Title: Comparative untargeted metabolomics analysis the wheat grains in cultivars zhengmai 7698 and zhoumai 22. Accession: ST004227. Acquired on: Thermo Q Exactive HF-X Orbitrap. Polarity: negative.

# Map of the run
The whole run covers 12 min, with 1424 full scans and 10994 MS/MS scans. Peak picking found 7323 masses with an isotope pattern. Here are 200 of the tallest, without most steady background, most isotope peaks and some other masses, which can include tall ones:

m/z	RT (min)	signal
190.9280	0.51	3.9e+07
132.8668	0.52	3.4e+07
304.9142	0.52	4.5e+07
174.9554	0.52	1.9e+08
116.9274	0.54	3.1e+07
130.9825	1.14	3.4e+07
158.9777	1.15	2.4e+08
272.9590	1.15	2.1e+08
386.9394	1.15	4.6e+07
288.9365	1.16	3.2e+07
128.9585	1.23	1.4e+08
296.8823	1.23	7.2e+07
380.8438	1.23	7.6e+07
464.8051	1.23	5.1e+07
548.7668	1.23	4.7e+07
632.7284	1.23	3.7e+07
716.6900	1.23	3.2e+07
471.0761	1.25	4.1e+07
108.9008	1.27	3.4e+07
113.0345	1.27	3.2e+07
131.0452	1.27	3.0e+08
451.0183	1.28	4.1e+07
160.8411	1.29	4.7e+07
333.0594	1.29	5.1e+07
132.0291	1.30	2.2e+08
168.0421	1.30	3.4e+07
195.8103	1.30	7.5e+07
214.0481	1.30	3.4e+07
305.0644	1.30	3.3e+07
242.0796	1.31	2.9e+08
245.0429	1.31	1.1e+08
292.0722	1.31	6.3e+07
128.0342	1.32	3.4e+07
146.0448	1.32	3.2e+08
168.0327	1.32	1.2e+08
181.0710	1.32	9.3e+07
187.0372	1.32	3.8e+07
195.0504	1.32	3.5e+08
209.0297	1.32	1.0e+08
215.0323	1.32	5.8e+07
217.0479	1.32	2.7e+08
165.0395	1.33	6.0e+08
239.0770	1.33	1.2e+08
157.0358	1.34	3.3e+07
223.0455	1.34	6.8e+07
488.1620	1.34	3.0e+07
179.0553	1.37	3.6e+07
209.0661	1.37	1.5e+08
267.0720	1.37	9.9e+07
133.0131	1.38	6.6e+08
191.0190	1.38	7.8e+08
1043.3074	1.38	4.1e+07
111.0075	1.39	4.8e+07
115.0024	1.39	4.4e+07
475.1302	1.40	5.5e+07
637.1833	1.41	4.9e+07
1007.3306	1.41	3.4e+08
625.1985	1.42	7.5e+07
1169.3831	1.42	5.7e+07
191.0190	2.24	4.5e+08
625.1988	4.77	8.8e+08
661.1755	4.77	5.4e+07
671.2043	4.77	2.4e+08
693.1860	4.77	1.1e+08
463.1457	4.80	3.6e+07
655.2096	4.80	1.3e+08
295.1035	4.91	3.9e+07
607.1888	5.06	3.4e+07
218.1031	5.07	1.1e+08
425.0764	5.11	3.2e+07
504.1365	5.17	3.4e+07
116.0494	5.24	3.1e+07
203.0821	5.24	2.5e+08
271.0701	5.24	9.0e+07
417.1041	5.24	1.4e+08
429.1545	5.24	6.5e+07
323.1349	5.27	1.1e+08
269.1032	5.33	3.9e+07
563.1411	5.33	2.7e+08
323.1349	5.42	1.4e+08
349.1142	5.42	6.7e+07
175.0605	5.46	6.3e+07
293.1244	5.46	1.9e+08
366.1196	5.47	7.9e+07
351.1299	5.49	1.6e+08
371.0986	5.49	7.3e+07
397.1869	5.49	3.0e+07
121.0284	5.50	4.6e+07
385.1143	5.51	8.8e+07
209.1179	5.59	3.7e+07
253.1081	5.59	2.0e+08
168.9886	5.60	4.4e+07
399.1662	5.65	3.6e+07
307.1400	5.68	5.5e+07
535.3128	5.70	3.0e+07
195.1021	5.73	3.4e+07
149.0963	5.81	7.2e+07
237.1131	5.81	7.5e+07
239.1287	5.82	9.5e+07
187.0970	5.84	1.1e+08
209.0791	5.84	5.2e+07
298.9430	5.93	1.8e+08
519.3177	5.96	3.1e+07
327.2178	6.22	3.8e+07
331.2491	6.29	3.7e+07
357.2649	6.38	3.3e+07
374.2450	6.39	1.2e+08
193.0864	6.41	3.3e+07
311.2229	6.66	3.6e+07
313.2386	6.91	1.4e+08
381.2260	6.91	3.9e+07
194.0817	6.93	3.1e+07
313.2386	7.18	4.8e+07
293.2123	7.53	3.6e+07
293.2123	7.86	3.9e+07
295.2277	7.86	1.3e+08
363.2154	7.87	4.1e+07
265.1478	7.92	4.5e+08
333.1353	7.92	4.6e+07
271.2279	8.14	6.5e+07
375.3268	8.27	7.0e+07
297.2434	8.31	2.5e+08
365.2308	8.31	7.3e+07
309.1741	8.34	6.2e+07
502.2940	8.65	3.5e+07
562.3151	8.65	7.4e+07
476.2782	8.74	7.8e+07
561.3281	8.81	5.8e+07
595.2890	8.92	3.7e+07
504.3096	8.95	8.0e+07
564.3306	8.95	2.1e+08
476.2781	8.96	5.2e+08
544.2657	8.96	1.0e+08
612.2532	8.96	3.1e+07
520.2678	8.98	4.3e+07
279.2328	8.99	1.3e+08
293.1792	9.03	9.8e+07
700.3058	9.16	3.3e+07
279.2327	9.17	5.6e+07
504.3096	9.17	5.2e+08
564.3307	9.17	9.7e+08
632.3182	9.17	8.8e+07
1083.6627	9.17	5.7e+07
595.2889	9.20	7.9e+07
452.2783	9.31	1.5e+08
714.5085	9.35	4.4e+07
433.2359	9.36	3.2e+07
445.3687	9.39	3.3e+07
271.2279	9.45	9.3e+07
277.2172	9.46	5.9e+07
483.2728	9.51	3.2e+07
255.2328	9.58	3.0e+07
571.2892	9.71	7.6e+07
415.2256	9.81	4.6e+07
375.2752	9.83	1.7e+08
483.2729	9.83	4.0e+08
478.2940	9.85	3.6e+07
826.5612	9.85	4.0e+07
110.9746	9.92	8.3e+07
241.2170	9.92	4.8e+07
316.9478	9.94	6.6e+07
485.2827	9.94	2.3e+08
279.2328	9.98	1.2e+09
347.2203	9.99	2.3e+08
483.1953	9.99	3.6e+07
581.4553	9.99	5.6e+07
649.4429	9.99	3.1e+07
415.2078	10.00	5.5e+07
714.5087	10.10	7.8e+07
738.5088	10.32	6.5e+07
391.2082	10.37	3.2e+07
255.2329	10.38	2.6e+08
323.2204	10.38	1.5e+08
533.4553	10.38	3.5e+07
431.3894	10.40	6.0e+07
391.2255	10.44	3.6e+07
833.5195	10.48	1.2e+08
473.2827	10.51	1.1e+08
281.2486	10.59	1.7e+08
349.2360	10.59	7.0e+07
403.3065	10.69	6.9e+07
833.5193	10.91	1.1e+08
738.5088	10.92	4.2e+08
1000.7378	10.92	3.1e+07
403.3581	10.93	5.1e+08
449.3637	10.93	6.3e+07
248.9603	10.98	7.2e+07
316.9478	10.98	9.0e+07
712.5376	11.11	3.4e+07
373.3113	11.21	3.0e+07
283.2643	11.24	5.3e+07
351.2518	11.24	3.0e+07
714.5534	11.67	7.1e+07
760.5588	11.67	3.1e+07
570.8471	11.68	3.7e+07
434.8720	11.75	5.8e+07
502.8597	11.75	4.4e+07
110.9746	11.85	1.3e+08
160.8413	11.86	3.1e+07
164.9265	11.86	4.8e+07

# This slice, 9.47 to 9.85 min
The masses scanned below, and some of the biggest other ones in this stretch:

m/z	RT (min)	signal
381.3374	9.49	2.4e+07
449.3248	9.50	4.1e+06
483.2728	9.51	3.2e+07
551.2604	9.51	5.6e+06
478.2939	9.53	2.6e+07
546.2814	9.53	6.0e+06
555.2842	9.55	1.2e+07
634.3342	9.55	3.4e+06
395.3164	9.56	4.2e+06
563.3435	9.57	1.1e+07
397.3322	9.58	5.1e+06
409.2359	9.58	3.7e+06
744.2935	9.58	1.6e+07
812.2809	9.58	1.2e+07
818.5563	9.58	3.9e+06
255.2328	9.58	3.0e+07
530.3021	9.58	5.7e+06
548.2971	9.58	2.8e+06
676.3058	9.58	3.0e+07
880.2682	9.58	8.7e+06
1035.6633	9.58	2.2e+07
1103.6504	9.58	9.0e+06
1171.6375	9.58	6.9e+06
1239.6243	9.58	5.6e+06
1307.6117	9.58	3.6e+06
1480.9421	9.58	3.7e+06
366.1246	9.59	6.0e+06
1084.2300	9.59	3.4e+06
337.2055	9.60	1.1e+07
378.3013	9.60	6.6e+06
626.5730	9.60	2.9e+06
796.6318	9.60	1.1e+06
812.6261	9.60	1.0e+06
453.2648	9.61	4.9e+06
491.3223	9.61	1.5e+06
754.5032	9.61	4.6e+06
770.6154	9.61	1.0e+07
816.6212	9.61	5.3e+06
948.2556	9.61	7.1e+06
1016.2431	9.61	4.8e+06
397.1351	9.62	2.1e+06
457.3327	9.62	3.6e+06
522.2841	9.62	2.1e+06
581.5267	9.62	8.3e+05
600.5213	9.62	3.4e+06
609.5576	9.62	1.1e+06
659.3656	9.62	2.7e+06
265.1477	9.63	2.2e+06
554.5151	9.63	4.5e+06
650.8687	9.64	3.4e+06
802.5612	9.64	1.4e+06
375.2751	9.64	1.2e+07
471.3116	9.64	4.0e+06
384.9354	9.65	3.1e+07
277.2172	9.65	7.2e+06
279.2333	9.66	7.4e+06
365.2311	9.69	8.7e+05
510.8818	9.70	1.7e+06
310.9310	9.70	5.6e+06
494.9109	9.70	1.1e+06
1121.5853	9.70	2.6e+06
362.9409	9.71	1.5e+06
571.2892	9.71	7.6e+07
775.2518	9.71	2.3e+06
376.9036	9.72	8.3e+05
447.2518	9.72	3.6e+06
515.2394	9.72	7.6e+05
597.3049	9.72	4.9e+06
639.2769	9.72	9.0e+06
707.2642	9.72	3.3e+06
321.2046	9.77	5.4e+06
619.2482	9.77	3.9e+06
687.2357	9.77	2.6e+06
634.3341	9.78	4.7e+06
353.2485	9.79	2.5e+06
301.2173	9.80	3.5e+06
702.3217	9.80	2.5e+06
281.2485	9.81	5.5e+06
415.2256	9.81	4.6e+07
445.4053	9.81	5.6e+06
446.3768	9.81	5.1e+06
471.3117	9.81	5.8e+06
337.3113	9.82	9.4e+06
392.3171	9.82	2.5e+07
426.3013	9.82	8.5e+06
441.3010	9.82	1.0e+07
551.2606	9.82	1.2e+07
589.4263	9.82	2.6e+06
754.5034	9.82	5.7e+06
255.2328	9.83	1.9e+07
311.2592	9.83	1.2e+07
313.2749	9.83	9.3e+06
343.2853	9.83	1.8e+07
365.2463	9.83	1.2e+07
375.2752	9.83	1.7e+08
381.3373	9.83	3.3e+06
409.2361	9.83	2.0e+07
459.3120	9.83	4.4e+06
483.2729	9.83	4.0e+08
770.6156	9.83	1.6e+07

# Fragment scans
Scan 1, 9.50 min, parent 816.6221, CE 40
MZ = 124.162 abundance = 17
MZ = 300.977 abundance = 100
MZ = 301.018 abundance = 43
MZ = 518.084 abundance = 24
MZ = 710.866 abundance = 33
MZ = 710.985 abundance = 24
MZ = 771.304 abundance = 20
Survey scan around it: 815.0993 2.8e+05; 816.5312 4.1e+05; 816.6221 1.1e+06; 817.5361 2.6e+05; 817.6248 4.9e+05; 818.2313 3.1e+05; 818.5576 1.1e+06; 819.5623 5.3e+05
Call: Ion formula probably C45H86NO11-. This ion alone may not settle the call. Much of the strong signal is not assigned to this ion.

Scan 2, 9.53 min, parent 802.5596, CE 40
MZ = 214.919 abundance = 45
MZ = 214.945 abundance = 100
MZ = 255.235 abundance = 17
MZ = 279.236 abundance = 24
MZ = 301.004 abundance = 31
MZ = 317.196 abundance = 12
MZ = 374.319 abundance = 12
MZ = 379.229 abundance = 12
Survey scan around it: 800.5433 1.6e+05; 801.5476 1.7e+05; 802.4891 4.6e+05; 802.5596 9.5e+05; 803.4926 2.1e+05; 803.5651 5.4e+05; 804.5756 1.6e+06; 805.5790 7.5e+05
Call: Probably PC 34:2, C42H80NO8P, as [M+HCOO]-.

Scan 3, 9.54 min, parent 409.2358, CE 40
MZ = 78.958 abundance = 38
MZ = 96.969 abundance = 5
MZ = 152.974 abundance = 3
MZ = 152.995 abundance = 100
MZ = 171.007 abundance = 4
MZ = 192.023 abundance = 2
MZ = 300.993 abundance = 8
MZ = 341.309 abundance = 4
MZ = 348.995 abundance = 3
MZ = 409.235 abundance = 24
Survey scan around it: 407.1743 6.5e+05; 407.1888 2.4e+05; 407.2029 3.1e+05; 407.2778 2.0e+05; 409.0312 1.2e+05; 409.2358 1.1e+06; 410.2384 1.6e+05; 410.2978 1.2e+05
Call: Probably LPA 16:0, C19H39O7P, as [M-H]-.
Fragment ions:
78.958 O3P-
96.969 H2O4P-
152.995 C3H6O5P-
409.235 precursor

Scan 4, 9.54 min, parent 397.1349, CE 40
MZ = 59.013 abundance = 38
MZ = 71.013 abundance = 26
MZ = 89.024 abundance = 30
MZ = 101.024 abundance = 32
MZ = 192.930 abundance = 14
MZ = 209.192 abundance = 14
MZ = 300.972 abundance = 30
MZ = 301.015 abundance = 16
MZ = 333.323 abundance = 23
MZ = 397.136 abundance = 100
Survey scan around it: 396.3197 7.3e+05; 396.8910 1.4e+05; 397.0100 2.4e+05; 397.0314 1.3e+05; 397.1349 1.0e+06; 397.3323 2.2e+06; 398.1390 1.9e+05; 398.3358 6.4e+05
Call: C15H25O12-; most likely C15H26O12 as [M-H]-. No structure assigned. The spectrum may be mixed.

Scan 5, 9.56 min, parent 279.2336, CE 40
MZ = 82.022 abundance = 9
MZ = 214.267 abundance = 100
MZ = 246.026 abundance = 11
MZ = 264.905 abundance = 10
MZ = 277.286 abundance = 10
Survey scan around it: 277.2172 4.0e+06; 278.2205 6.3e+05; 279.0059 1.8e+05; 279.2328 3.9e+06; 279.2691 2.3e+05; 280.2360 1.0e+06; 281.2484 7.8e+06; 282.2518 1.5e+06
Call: Ion formula probably C18H31O2-. A better scan would help confirm this. Much of the strong signal is not assigned to this ion.

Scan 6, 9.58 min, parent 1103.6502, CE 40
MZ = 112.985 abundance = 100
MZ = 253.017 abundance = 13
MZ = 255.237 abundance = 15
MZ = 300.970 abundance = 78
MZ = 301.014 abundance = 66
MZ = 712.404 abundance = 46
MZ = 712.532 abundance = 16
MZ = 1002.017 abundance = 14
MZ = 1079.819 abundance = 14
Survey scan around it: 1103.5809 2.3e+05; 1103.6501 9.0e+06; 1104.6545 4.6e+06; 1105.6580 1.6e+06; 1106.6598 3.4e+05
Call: Ion formula probably C60H95O18-. A better scan would help confirm this.

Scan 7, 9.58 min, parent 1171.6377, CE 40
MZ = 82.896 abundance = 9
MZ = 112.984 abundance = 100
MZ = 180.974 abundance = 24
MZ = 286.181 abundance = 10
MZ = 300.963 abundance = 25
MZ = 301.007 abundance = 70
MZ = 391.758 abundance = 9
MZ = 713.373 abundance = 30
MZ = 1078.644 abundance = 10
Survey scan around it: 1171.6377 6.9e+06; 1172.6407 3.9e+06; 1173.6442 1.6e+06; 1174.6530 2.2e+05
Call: Ion formula probably C61H96NaO20-. This ion alone may not settle the call.
Fragment ions:
112.984 C2H2NaO4-

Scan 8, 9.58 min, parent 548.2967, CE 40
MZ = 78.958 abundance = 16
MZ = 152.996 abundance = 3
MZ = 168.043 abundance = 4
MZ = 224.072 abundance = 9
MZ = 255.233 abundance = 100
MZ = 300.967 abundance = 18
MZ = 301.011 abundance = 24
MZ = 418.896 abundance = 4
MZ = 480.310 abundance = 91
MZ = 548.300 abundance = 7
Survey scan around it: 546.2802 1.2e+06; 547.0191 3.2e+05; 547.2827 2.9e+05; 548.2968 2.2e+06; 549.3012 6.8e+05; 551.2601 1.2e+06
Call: Ion formula probably C24H48NNaO9P-. This ion alone may not settle the call.

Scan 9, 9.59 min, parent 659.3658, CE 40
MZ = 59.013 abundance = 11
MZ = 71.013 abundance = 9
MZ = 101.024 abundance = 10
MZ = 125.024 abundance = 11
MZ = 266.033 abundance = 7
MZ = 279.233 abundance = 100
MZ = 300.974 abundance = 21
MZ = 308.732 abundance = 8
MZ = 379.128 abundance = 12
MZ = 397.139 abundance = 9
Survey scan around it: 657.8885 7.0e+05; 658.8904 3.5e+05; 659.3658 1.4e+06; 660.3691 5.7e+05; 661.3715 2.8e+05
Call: No annotation.

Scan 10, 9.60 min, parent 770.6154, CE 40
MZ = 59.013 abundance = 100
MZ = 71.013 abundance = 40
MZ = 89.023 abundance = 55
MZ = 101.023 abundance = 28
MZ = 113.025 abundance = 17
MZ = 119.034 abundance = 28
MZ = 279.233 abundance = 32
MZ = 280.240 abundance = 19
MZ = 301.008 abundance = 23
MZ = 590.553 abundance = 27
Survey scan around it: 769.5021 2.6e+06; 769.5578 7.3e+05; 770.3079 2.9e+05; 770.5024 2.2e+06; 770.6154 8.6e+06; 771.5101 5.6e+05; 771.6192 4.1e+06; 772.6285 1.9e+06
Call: Tentatively the lipid HexCer 38:1;O3 (C44H85NO9, [M-H]-). A better scan would help confirm this.
Fragment ions:
59.013 C2H3O2-
71.013 C3H3O2-
89.023 C3H5O3-
101.023 C4H5O3-
119.034 C4H7O4-

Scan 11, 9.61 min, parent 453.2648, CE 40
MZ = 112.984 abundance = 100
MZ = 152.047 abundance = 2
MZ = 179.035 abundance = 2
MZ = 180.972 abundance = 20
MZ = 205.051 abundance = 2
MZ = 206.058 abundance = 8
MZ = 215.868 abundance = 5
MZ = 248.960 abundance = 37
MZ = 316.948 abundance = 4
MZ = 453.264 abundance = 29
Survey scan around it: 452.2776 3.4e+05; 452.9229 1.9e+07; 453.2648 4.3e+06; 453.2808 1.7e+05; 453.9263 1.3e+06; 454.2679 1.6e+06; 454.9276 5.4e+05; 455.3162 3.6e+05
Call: C28H37O5-; most likely C28H38O5 as [M-H]-. No structure assigned. Much of the strong signal is not assigned to this ion. The spectrum may be mixed.

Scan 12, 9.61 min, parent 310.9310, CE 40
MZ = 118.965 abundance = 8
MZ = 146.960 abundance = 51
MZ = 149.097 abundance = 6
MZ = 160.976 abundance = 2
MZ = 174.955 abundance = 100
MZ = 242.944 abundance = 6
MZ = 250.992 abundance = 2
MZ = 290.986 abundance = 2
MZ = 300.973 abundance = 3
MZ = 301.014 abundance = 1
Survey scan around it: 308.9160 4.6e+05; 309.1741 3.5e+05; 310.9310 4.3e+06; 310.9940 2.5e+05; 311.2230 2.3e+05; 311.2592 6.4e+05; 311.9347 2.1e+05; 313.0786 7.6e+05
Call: Reads as inorganic or metal-containing ion.

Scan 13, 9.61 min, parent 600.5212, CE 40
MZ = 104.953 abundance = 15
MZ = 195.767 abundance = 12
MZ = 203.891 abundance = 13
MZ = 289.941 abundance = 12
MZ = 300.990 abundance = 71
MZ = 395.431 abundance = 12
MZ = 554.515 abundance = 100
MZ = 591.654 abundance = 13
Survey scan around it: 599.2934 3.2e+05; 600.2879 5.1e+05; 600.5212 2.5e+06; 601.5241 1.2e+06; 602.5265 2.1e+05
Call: Ion formula probably C35H70NO6-. Much of the strong signal is not assigned to this ion.

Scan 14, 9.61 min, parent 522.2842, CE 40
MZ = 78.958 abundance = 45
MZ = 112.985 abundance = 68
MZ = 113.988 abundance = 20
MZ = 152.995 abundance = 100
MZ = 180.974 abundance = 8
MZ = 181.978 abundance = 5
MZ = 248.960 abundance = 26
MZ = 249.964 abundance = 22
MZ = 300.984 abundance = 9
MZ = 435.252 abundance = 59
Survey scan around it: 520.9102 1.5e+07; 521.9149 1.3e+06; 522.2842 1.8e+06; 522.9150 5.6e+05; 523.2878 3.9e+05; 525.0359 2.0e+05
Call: The ion is C24H45NO9P-. The spectrum may be mixed.

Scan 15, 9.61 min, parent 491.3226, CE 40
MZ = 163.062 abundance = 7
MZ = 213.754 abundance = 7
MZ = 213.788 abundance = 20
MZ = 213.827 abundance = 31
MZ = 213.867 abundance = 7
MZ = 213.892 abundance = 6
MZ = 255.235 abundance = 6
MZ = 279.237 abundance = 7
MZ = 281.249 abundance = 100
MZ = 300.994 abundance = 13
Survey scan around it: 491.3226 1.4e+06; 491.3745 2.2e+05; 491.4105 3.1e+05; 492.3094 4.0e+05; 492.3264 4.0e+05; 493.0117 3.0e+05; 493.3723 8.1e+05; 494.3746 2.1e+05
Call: Ion formula probably C25H47O9-.

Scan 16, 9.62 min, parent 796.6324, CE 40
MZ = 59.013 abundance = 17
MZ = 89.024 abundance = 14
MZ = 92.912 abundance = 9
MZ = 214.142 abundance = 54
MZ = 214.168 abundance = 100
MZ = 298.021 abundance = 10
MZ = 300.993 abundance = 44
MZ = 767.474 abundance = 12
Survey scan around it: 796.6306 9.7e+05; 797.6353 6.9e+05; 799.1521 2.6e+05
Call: No confident match or formula.

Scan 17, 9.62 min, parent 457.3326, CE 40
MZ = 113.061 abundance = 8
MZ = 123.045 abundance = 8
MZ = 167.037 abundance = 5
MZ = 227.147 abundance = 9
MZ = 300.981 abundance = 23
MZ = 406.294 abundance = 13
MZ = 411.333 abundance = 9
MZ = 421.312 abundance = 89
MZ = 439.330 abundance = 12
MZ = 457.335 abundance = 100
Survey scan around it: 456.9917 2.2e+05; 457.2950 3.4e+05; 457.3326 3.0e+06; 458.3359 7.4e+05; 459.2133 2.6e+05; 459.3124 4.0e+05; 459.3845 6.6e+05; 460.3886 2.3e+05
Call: No confident match or formula.

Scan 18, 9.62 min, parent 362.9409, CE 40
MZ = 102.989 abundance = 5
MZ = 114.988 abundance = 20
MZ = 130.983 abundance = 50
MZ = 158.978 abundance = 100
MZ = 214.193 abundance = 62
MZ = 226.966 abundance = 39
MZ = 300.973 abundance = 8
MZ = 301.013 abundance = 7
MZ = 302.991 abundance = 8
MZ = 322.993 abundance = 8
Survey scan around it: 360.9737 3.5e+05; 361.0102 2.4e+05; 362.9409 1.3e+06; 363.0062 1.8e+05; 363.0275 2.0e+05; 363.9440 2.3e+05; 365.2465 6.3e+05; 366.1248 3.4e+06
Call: Reads as inorganic or metal-containing ion.

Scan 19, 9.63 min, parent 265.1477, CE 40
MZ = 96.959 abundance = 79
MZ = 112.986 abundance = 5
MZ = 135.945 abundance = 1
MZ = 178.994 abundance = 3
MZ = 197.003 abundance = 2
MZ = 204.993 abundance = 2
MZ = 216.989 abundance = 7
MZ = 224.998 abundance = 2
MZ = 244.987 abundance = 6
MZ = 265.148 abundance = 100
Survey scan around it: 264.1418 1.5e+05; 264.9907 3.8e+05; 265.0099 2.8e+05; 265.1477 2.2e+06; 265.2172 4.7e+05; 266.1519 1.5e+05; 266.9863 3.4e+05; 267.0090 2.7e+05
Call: Tentative formulas, best first: C12H25O4S-, score 0.38.

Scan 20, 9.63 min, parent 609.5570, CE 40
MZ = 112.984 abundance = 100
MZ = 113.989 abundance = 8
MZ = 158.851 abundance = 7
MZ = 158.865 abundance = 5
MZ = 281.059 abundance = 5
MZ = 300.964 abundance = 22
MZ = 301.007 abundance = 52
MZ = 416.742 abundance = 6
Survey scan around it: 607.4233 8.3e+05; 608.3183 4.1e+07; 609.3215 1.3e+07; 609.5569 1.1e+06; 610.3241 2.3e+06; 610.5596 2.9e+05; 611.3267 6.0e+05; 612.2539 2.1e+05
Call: Reads as inorganic or metal-containing ion. The spectrum may be mixed.

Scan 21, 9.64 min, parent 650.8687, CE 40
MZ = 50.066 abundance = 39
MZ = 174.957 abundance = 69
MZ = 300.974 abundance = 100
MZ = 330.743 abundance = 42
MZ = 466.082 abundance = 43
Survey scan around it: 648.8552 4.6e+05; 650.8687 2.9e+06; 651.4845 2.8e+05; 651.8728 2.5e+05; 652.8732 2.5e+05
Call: Reads as inorganic or metal-containing ion.

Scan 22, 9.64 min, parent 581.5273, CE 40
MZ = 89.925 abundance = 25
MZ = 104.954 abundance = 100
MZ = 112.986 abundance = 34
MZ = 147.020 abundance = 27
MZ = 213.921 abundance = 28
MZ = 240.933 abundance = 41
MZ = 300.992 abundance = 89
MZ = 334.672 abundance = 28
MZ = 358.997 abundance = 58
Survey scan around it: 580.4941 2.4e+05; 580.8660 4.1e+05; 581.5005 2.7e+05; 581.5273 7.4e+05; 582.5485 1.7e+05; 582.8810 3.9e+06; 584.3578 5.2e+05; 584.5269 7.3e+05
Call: Reads as inorganic or metal-containing ion.

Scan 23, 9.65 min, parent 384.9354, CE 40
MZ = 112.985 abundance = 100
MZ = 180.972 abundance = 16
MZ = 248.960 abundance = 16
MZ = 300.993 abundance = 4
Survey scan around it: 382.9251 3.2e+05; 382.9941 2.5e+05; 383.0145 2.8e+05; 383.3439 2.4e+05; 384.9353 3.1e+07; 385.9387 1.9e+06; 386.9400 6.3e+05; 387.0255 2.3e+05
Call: Probably not a sample metabolite as such: salt cluster ion, C6O6F9Na2-.

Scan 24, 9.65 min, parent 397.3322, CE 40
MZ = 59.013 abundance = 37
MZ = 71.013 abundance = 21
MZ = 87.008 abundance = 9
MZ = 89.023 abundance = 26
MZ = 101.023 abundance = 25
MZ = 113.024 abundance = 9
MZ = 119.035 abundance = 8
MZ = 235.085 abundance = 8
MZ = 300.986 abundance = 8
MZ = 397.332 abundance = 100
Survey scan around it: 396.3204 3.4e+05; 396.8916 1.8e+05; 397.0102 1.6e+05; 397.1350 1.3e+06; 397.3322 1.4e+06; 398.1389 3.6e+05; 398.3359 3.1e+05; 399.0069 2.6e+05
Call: Tentative formulas, best first: C24H45O4-, score 0.86. Top candidate: [M-H]- of C24H46O4. Under C24H45O4-: fragment formulas: 119.035 C4H7O4-, 113.024 C5H5O3-, 101.023 C4H5O3-, 89.023 C3H5O3-, 87.008 C3H3O3-, 71.013 C3H3O2-, 59.013 C2H3O2-. The spectrum may be mixed.

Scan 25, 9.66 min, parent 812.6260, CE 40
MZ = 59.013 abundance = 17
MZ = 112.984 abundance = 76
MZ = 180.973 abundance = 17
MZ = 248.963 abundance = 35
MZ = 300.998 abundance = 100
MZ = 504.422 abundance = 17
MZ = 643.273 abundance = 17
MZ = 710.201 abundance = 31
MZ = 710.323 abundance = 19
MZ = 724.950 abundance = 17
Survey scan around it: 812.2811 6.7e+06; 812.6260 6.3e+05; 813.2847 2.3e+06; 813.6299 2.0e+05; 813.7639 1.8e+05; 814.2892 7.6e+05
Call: Ion formula probably C46H86NO10-. Much of the strong signal is not assigned to this ion. The spectrum may be mixed.

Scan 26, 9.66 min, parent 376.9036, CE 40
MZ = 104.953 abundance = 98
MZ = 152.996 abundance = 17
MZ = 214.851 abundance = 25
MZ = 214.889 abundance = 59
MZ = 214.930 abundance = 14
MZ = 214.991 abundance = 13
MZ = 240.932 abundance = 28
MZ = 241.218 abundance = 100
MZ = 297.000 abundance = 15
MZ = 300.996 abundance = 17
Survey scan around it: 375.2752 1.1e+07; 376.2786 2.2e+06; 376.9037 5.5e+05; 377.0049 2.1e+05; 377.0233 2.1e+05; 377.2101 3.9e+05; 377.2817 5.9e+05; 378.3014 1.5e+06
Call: Reads as inorganic or metal-containing ion. The spectrum may be mixed.

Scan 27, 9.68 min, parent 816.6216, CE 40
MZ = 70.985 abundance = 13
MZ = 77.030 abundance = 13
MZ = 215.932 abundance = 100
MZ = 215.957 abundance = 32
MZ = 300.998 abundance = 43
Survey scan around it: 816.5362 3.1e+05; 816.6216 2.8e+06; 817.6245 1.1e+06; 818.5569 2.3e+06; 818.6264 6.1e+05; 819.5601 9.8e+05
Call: Comes out with scan 10, and the two masses fit one molecule, C44H85NO9, as [M-H]- there and [M+HCOO]- here. That would make the ion C45H86NO11-.

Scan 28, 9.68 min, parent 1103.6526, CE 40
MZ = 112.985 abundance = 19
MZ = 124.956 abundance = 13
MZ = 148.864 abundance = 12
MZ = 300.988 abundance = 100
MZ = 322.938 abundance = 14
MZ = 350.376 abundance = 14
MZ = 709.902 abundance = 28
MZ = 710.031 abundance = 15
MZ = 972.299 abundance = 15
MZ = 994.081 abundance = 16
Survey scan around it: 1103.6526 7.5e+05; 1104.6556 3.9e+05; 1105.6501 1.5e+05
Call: Ion formula probably C60H95O18-. A better scan would help confirm this. Much of the strong signal is not assigned to this ion.

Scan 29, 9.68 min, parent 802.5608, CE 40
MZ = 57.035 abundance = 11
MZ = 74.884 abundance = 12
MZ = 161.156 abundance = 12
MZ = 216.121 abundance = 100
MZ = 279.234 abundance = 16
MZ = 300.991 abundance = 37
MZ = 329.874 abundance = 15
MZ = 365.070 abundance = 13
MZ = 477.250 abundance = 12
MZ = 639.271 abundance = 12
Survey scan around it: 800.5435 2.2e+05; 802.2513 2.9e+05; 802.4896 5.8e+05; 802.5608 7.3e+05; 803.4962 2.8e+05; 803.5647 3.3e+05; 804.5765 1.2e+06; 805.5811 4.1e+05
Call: Ion formula probably C43H81NO10P-. Much of the strong signal is not assigned to this ion. The spectrum may be mixed.

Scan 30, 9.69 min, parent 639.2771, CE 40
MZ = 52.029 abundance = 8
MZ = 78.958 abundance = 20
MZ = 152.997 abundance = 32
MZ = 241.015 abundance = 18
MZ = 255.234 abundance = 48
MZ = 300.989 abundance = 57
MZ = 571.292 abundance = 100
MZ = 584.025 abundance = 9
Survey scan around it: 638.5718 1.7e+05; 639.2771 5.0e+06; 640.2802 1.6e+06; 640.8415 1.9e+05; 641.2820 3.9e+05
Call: The ion is C26H49NaO14P-. This ion alone may not settle the call.

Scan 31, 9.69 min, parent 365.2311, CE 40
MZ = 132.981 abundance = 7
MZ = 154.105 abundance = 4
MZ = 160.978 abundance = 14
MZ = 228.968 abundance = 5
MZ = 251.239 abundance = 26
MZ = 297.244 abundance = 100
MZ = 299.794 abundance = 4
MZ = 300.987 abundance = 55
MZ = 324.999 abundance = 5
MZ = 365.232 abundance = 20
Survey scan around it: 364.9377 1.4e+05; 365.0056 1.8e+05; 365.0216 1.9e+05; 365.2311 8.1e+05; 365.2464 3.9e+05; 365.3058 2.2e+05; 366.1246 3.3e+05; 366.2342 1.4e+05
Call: Ion formula probably C19H34NaO5-. This ion alone may not settle the call. The spectrum may be mixed.

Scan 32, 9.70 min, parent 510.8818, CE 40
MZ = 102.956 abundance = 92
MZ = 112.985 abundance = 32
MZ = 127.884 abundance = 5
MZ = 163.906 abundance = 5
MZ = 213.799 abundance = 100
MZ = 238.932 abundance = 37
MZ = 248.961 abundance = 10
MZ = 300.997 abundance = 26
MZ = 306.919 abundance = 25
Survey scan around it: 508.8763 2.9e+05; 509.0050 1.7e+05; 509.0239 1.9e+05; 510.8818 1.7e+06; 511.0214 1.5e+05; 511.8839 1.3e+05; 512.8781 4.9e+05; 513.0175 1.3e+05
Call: Reads as inorganic or metal-containing ion.

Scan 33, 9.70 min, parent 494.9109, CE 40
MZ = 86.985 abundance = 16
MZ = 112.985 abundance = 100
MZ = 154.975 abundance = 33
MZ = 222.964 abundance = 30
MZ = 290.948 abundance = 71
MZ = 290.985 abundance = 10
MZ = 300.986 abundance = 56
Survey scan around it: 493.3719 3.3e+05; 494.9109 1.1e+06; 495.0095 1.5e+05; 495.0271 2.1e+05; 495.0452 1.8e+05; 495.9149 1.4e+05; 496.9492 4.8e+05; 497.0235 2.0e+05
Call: Reads as inorganic or metal-containing ion.

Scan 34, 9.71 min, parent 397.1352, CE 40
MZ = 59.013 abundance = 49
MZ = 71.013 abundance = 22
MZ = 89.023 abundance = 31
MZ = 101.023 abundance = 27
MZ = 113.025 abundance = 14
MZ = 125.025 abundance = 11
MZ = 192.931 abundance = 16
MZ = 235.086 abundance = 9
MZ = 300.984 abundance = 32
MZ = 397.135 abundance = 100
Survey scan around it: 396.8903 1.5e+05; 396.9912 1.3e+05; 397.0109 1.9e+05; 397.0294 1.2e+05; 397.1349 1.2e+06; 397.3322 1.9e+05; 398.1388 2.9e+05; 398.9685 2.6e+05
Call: Not annotated.

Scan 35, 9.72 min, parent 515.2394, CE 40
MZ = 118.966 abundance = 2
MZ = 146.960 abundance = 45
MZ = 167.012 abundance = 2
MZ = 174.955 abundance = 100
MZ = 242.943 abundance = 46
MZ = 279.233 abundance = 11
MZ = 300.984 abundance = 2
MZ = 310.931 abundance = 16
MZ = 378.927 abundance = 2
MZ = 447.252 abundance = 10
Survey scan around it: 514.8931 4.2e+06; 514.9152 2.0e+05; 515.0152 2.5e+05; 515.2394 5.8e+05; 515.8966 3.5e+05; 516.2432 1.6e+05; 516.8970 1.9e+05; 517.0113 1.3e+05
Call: Ion formula probably C23H41NaO9P-. This ion alone may not settle the call. The spectrum may be mixed.

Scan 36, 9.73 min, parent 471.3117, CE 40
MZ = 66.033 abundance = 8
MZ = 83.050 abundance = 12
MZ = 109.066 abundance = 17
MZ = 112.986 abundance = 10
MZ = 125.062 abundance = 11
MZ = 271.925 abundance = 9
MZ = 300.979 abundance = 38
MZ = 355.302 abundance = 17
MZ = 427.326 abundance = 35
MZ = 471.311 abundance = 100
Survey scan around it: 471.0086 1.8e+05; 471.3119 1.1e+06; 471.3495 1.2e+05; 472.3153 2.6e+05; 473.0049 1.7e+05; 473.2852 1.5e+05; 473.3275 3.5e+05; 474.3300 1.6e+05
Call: The ion is C29H43O5-. A better scan would help confirm this.

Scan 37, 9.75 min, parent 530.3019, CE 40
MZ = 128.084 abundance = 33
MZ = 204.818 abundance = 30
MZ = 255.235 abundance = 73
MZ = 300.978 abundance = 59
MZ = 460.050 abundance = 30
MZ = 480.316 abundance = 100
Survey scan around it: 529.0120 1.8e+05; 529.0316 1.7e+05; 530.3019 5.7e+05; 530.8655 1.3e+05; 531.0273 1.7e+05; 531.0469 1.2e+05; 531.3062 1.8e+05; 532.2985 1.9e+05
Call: The ion is C24H50ClNO7P-. A better scan would help confirm this. Much of the strong signal is not assigned to this ion.

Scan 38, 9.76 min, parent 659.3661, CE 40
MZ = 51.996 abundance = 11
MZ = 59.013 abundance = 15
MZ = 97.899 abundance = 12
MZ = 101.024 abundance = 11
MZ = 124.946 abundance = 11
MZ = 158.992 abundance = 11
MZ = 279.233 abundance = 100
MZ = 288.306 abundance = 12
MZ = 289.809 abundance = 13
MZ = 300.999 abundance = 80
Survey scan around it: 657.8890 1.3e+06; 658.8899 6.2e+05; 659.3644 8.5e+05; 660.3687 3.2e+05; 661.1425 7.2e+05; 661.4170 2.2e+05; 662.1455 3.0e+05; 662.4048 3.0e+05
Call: Not annotated.

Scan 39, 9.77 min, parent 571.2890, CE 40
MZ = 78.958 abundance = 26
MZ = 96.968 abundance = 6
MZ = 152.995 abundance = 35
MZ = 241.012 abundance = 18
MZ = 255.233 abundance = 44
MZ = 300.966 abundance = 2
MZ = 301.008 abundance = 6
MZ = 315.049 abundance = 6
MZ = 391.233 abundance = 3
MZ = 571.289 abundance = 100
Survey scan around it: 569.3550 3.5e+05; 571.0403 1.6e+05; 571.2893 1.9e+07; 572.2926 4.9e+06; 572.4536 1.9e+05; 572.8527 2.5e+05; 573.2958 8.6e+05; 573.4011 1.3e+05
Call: Level 3: LPI 16:0 | C25H49O12P | [M-H]-.
Fragment ions:
78.958 O3P-
96.968 H2O4P-
152.995 C3H6O5P-
391.233 C19H35O8-
571.289 precursor

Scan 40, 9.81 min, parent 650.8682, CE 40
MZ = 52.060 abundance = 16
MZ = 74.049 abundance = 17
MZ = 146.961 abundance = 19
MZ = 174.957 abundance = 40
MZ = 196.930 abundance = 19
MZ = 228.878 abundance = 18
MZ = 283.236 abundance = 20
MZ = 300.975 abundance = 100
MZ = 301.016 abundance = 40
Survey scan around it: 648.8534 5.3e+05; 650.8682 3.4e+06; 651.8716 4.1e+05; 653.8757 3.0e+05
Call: Reads as inorganic or metal-containing ion. A better scan would help confirm this.

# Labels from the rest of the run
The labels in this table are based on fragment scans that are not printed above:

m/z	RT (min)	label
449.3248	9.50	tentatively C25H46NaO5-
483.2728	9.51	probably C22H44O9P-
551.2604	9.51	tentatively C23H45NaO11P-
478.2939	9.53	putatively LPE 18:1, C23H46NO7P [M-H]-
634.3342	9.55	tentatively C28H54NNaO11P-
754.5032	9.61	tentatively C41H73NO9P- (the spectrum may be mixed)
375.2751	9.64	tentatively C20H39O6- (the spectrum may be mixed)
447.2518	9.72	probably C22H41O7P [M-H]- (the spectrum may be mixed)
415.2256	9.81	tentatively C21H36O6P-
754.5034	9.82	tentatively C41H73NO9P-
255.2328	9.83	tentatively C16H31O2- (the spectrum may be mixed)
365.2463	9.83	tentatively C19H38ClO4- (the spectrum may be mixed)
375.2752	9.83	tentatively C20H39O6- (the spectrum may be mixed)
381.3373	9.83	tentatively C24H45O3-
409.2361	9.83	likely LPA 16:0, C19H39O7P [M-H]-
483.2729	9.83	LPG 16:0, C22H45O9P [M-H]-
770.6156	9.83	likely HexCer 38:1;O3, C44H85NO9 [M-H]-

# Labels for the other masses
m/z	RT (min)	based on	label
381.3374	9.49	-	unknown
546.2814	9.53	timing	probably [M-H+HCOONa]- of the molecule that gives 478.2939 (putatively LPE 18:1)
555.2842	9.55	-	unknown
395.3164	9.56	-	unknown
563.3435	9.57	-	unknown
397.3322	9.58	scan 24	unknown
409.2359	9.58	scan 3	likely LPA 16:0, C19H39O7P [M-H]-
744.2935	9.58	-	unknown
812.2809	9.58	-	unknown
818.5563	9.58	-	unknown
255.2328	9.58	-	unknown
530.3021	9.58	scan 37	probably C24H50ClNO7P- (the spectrum may be mixed)
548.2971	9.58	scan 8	tentatively C24H48NNaO9P-
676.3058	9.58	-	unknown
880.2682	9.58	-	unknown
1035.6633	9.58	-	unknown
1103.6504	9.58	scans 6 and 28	tentatively C60H95O18-
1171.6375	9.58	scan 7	tentatively C61H96NaO20-
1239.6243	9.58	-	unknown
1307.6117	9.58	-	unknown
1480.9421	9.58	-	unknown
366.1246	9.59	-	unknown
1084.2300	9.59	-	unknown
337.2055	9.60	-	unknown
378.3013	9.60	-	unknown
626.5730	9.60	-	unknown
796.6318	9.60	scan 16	unknown
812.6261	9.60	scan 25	tentatively C46H86NO10- (the spectrum may be mixed)
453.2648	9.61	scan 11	probably C28H38O5 [M-H]- (the spectrum may be mixed)
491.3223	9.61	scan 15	tentatively C25H47O9-
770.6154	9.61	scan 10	tentatively HexCer 38:1;O3, C44H85NO9 [M-H]-
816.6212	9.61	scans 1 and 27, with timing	probably [M+HCOO]- of the molecule that gives 770.6154 (tentatively HexCer 38:1;O3)
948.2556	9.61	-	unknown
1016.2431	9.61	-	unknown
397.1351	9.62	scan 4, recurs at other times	probably C15H26O12 [M-H]- (the spectrum may be mixed) (perhaps background, or a peak's tail)
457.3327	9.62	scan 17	unknown
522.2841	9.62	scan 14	probably C24H45NO9P- (the spectrum may be mixed)
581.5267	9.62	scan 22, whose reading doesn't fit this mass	unknown
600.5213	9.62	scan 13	tentatively C35H70NO6- (the spectrum may be mixed)
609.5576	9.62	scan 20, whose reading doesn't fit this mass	unknown
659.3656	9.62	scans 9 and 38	unknown
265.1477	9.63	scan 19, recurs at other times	unknown (perhaps background, or a peak's tail)
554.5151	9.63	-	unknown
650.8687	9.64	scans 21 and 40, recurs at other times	probably an inorganic or metal-containing ion (perhaps background, or a peak's tail)
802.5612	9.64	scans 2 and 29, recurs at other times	likely PC 34:2, C42H80NO8P [M+HCOO]- (perhaps background, or a peak's tail)
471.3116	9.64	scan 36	probably C29H43O5-
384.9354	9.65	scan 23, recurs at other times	probably a salt cluster ion (perhaps background, or a peak's tail)
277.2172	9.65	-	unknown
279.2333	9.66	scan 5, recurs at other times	tentatively C18H31O2- (the spectrum may be mixed) (perhaps background, or a peak's tail)
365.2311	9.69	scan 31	tentatively C19H34NaO5- (the spectrum may be mixed)
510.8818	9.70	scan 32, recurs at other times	probably an inorganic or metal-containing ion (perhaps background, or a peak's tail)
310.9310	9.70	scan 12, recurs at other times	probably an inorganic or metal-containing ion (perhaps background, or a peak's tail)
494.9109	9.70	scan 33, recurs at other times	probably an inorganic or metal-containing ion (perhaps background, or a peak's tail)
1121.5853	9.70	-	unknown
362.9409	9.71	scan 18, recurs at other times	probably an inorganic or metal-containing ion (perhaps background, or a peak's tail)
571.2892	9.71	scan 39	LPI 16:0, C25H49O12P [M-H]-
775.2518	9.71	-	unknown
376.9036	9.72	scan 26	probably an inorganic or metal-containing ion
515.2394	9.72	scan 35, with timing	probably [M-H+HCOONa]- of the molecule that gives 447.2518 (C22H41O7P)
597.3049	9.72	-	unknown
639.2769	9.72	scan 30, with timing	probably [M-H+HCOONa]- of the molecule that gives 571.2892 (LPI 16:0)
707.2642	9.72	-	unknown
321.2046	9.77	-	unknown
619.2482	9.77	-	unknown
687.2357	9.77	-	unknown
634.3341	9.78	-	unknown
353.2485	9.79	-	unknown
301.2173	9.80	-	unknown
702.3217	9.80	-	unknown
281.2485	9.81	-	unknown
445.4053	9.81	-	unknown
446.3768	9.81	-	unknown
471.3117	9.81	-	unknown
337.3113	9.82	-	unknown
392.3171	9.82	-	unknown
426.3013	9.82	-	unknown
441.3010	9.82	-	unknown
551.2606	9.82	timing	probably [M-H+HCOONa]- of the molecule that gives 483.2729 (LPG 16:0)
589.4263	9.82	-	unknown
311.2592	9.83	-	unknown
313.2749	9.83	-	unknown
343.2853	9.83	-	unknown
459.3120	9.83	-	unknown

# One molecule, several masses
- At 9.53 min, 2 masses probably come from one molecule, putatively LPE 18:1 (C23H46NO7P): 478.2939 [M-H]- and 546.2814 [M-H+HCOONa]-.
- At 9.61 min, 2 masses probably come from one molecule, tentatively HexCer 38:1;O3 (C44H85NO9): 770.6154 [M-H]- and 816.6212 [M+HCOO]-.
- At 9.71 min, 2 masses probably come from one molecule, LPI 16:0 (C25H49O12P): 571.2892 [M-H]- and 639.2769 [M-H+HCOONa]-.
- At 9.72 min, 2 masses probably come from one molecule, C22H41O7P: 447.2518 [M-H]- and 515.2394 [M-H+HCOONa]-.
- At 9.83 min, 2 masses probably come from one molecule, LPG 16:0 (C22H45O9P): 483.2729 [M-H]- and 551.2606 [M-H+HCOONa]-.